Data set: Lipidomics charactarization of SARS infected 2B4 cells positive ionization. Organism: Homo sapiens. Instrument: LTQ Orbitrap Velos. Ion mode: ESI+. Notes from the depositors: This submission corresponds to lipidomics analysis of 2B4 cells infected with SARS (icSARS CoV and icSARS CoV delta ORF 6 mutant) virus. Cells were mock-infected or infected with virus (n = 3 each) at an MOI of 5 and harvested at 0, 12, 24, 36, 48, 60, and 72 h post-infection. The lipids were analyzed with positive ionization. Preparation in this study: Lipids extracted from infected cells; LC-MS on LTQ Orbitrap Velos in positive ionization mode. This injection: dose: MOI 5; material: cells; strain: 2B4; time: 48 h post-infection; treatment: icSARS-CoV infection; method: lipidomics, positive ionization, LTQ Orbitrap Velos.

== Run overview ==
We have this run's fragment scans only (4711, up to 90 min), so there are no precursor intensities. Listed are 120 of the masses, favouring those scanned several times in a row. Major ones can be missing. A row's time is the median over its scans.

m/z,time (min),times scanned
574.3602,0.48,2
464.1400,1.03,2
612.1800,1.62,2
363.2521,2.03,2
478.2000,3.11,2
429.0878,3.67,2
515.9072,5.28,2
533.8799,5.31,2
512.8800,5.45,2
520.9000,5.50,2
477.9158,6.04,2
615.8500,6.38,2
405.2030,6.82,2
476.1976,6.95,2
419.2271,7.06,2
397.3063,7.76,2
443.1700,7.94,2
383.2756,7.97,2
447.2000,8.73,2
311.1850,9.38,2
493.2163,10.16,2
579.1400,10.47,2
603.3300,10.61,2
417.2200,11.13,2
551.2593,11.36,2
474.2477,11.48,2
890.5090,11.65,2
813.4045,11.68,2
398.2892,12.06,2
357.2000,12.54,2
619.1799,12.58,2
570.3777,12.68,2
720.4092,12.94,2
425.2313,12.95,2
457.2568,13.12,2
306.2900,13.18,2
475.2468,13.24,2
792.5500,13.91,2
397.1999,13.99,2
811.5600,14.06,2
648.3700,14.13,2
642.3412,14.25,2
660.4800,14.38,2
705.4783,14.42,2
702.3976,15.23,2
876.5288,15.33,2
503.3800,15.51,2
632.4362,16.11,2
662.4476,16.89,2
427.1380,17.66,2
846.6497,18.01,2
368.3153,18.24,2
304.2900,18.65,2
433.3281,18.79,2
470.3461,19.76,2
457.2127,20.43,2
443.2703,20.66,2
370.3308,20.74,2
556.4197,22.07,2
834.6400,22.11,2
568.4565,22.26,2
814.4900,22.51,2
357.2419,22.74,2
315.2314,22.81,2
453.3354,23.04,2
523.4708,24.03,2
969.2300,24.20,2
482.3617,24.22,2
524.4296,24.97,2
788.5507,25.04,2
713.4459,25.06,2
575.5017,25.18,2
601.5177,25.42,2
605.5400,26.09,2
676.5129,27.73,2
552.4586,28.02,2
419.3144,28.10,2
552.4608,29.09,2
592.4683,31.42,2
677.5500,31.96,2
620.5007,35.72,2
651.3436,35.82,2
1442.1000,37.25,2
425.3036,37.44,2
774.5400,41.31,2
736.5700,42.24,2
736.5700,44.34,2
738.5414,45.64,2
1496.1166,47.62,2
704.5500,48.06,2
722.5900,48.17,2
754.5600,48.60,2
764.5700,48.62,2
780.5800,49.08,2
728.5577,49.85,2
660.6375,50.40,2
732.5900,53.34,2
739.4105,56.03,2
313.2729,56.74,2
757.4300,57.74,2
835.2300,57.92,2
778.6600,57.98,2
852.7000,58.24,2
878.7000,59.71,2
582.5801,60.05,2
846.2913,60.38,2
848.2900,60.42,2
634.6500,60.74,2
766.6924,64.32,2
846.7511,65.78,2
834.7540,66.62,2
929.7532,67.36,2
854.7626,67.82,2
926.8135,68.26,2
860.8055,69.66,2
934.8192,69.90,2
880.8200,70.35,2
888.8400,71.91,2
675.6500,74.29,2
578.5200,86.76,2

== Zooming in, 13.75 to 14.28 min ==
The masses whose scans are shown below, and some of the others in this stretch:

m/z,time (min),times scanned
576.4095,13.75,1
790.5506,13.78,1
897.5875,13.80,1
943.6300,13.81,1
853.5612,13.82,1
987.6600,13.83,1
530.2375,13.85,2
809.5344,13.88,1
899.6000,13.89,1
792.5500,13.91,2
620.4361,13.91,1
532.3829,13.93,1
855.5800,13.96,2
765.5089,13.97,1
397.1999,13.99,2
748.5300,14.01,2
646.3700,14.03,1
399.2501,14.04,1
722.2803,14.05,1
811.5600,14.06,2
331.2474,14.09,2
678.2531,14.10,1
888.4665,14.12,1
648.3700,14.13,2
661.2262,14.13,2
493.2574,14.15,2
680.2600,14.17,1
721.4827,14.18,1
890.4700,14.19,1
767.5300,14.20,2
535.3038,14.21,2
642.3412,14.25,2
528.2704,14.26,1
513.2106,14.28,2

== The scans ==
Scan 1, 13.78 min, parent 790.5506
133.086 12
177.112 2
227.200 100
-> [M+NH4]+ of C38H76O15; probably CCCCCCCCCCCC(=O)OCCOCCOCCOCCOCCOCCOCCOCCOCCOCCOCCOCCOCCO or a near isomer. (p = 0.72). Class: Fatty Acyls.
Peaks: 133.086 = C6H13O3+; 227.200 = C14H27O2+

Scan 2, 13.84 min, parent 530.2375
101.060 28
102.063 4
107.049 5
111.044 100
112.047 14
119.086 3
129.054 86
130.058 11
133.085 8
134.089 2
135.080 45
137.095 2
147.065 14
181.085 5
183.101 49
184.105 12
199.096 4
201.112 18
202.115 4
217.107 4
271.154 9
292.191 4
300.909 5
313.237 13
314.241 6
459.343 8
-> Small ions: 135.080 C9H11O+, 129.054 C6H9O3+, 111.044 C6H7O2+, 107.049 C7H7O+, 101.060 C5H9O2+. No confident formula. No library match.

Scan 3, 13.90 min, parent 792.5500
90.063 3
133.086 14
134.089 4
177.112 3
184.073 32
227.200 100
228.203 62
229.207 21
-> Tentative composition C45H79NO8P+.
Peaks: 184.073 = C5H15NO4P+; 227.200 = C14H27O2+

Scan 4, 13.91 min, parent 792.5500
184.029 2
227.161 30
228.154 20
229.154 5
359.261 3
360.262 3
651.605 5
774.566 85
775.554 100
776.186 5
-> Tentative composition C45H79NO8P+. A better scan would help confirm this.

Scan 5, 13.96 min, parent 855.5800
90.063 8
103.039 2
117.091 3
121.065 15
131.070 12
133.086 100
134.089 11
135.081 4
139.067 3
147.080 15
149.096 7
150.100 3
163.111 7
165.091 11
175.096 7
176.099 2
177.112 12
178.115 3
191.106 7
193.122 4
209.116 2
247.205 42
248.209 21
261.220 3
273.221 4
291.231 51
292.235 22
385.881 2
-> Small ions: 149.096 C10H13O+, 133.086 C6H13O3+, 131.070 C6H11O3+, 121.065 C8H9O+. Commonly read as 133.086 (polyethylene glycol unit), though other structures fit. No confident formula. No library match.

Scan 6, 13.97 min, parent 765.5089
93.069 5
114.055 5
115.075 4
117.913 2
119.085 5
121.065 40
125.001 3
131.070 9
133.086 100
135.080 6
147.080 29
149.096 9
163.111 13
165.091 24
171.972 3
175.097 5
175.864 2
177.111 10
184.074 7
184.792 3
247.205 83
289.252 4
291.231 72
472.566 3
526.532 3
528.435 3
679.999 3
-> Tentative composition C38H73N2O13+. (p = 0.56).
Peaks: 93.069 = C7H9+; 114.055 = C5H8NO2+; 119.085 = C9H11+; 121.065 = C8H9O+; 131.070 = C6H11O3+; 133.086 = C6H13O3+; 135.080 = C9H11O+; 147.080 = C10H11O+; 149.096 = C10H13O+; 163.111 = C11H15O+; 165.091 = C10H13O2+; 175.097 = C8H15O4+; 177.111 = C8H17O4+; 247.205 = C17H27O+; 291.231 = C19H31O2+

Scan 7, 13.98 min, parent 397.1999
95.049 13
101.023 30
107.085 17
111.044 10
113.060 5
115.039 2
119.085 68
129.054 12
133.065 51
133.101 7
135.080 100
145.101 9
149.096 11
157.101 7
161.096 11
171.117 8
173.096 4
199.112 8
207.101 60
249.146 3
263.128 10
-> Tentative composition C24H29O5+. (p = 0.58).
Peaks: 95.049 = C6H7O+; 101.023 = C4H5O3+; 107.085 = C8H11+; 111.044 = C6H7O2+; 113.060 = C6H9O2+; 119.085 = C9H11+; 129.054 = C6H9O3+; 133.065 = C9H9O+; 133.101 = C10H13+; 135.080 = C9H11O+; 145.101 = C11H13+; 149.096 = C10H13O+; 157.101 = C12H13+; 161.096 = C11H13O+; 171.117 = C13H15+; 199.112 = C14H15O+; 207.101 = C12H15O3+; 263.128 = C15H19O4+
Possible structures for C24H30O6 [M+H-H2O]+ (probability): 10% Dimethyldibenzylidene sorbitol, Cc1ccc(C2OC3COC(c4ccc(C)c(C)c4)OC3C(C(O)CO)O2)cc1C; 3% Cc1cc(C)cc(C2OC3COC(c4cc(C)cc(C)c4)OC3C(C(O)CO)O2)c1; 87% other

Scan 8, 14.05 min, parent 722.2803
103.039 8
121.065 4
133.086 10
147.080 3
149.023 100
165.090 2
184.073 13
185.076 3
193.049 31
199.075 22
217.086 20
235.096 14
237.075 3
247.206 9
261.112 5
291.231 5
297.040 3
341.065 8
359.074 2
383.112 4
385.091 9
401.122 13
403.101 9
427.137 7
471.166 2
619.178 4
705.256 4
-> Small ions: 133.086 C6H13O3+, 103.039 C4H7O3+. Ranked ion formulas (unconfirmed): C38H44NO13+ 0.31. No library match.

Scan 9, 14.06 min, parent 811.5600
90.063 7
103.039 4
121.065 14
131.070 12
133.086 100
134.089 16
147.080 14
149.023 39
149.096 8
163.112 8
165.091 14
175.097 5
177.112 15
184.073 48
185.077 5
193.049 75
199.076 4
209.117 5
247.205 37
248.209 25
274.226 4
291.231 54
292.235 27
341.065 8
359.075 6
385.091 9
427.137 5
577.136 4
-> Small ions: 163.112 C11H15O+, 149.096 C10H13O+, 133.086 C6H13O3+, 131.070 C6H11O3+, 121.065 C8H9O+. Commonly read as 133.086 (polyethylene glycol unit), though other structures fit. No confident formula. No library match.

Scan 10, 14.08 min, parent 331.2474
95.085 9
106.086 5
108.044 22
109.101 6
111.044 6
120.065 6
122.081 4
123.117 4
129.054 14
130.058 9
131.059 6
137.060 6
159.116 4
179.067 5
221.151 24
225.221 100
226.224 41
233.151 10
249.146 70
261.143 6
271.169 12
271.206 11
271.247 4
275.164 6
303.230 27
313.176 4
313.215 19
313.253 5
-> Tentative composition C18H35O5+.

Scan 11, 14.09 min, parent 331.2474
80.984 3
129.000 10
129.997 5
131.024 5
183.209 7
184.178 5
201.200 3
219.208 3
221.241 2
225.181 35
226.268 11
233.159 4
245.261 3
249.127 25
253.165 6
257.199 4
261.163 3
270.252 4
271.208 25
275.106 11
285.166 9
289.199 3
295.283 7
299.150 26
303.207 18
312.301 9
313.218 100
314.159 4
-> Tentative composition C18H35O5+. A better scan would help confirm this. Much of the strong signal is not assigned to this ion.

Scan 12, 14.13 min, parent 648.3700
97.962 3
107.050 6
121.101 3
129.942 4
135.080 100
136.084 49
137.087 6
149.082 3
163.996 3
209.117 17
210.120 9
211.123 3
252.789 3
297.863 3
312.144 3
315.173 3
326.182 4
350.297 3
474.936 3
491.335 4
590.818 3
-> Small ions: 135.080 C9H11O+, 107.050 C7H7O+. No confident formula. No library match.

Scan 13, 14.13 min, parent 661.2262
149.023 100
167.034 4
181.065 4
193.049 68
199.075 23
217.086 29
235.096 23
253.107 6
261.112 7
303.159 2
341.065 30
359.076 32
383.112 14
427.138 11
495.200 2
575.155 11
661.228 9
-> Tentative composition C36H37O12+. (p = 0.72).
Peaks: 149.023 = C8H5O3+; 181.065 = C13H9O+; 193.049 = C10H9O4+; 199.075 = C13H11O2+; 217.086 = C13H13O3+; 235.096 = C13H15O4+; 253.107 = C13H17O5+; 261.112 = C15H17O4+; 341.065 = C18H13O7+; 359.076 = C18H15O8+; 383.112 = C21H19O7+; 427.138 = C23H23O8+; 575.155 = C31H27O11+ (C5H10O lost); 661.228 = C36H37O12+ precursor
Possible structures for C36H36O12 [M+H]+ (probability): 15% CC1(C)COC(=O)c2ccccc2C(=O)OCCOC(=O)c2ccccc2C(=O)OCC(C)(C)COC(=O)c2ccccc2C(=O)OC1 (in silico); 85% other

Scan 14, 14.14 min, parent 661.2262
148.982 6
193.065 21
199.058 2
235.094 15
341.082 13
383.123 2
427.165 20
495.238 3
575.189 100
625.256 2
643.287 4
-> Tentative composition C36H37O12+. A better scan would help confirm this. (p = 0.70).
Peaks: 193.065 = C14H9O+; 341.082 = C22H13O4+; 575.189 = C32H31O10+ (C4H6O2 lost)
Possible structures for C36H36O12 [M+H]+ (probability): 10% CC1(C)COC(=O)c2ccccc2C(=O)OCCOC(=O)c2ccccc2C(=O)OCC(C)(C)COC(=O)c2ccccc2C(=O)OC1 (in silico); 90% other

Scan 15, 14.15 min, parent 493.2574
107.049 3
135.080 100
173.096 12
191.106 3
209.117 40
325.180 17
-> The ion is C30H37O6+. (p = 0.99). Class: Benzene and substituted derivatives.
Peaks: 135.080 = C9H11O+; 173.096 = C12H13O+; 209.117 = C12H17O3+; 325.180 = C21H25O3+

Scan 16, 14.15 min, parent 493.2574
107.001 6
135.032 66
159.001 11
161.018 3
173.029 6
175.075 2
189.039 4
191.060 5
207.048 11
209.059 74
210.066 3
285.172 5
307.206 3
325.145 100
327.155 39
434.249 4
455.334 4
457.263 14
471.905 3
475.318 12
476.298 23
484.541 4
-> The ion is C30H37O6+. A better scan would help confirm this. Much of the strong signal is not assigned to this ion.

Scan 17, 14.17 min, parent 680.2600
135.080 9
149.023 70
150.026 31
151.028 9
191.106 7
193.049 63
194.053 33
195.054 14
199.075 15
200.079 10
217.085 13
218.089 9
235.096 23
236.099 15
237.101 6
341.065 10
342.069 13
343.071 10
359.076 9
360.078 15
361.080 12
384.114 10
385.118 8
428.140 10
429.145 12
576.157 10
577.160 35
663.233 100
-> Tentative composition C36H40NO12+. The selected precursor is its M+2 isotope peak. (p = 0.63)

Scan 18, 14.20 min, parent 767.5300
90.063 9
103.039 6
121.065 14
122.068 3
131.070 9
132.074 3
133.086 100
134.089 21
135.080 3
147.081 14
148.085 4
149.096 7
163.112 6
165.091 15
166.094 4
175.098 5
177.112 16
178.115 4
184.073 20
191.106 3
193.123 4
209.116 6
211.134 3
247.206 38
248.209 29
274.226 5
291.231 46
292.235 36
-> Small ions: 163.112 C11H15O+, 149.096 C10H13O+, 133.086 C6H13O3+, 131.070 C6H11O3+, 121.065 C8H9O+, 103.039 C4H7O3+. Commonly read as 133.086 (polyethylene glycol unit), though other structures fit. No confident formula. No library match.

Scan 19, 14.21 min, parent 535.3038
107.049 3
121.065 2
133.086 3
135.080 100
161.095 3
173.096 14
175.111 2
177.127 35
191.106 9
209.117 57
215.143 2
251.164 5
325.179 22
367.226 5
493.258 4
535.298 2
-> Ranked ion formulas (unconfirmed): C33H43O6+ 0.75. Assuming C33H43O6+: fragment formulas: 367.226 C24H31O3+, 325.179 C21H25O3+, 251.164 C15H23O3+, 209.117 C12H17O3+, 191.106 C12H15O2+, 177.127 C12H17O+, 173.096 C12H13O+, 135.080 C9H11O+. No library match.

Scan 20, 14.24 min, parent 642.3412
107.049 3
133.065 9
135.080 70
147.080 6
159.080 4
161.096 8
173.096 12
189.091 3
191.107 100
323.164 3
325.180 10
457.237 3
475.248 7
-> Likely CC(C)(c1ccc(OCC(O)COc2ccc(C(C)(C)c3ccc(OCC4CO4)cc3)cc2)cc1)c1ccc(OCC2CO2)cc1 (C39H44O7, [M+NH4]+). (p = 0.70). Class: Benzene and substituted derivatives.
Peaks: 133.065 = C9H9O+; 135.080 = C9H11O+; 147.080 = C10H11O+; 161.096 = C11H13O+; 173.096 = C12H13O+; 191.107 = C12H15O2+ (*C(C)(C)c1ccc(OCC2CO2)cc1); 325.180 = C21H25O3+; 475.248 = C30H35O5+
Possible structures for C39H44O7 [M+NH4]+ (probability): 70% CC(C)(c1ccc(OCC(O)COc2ccc(C(C)(C)c3ccc(OCC4CO4)cc3)cc2)cc1)c1ccc(OCC2CO2)cc1; 30% other

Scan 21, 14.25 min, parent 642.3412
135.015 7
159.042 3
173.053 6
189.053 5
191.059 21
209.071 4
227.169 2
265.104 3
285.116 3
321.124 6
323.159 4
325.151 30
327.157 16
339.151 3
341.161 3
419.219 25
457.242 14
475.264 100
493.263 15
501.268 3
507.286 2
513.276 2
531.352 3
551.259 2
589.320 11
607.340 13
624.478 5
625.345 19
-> The ion is C39H48NO7+. (p = 0.95). Class: Benzene and substituted derivatives. A better scan would help confirm this.
Peaks: 325.151 = C16H23NO6+•; 327.157 = C20H23O4+; 475.264 = C34H35O2+; 589.320 = C39H43NO4+•

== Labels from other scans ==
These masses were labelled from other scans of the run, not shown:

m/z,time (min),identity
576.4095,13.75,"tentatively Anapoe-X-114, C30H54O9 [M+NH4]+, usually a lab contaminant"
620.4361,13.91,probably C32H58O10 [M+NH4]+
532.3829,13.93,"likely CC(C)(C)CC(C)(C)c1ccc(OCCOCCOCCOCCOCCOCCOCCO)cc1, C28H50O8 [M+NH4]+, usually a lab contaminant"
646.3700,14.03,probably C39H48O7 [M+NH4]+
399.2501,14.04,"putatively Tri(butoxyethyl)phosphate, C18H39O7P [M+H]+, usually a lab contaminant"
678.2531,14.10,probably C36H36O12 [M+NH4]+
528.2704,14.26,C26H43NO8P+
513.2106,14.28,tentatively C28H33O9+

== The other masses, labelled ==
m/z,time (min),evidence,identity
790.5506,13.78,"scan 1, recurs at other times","likely CCCCCCCCCCCC(=O)OCCOCCOCCOCCOCCOCCOCCOCCOCCOCCOCCOCCOCCO or an isomer, C38H76O15 [M+NH4]+, usually a lab contaminant (perhaps background, or a peak's tail)"
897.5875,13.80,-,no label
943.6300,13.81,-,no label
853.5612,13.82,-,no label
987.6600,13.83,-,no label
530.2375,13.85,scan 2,no label
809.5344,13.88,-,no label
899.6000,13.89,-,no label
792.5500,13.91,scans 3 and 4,tentatively C45H79NO8P+
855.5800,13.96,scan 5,no label
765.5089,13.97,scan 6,tentatively C38H73N2O13+
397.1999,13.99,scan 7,tentatively C24H29O5+
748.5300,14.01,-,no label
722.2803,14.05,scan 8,no label
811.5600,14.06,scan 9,no label
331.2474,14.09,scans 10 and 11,tentatively C18H35O5+
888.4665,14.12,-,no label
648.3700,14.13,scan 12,no label
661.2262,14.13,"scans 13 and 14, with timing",probably [M+H]+ of the molecule that gives 678.2531 (C36H36O12)
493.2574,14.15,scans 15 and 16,C30H37O6+
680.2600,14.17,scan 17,perhaps an isotope peak of C36H40NO12+
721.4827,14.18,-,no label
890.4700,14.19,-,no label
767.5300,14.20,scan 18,no label
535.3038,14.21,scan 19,no label
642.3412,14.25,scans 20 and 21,"likely CC(C)(c1ccc(OCC(O)COc2ccc(C(C)(C)c3ccc(OCC4CO4)cc3)cc2)cc1)c1ccc(OCC2CO2)cc1, C39H44O7 [M+NH4]+, usually a lab contaminant"

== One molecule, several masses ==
- At 14.10 min, 2 masses probably come from one molecule, C36H36O12: 678.2531 [M+NH4]+ and 661.2262 [M+H]+.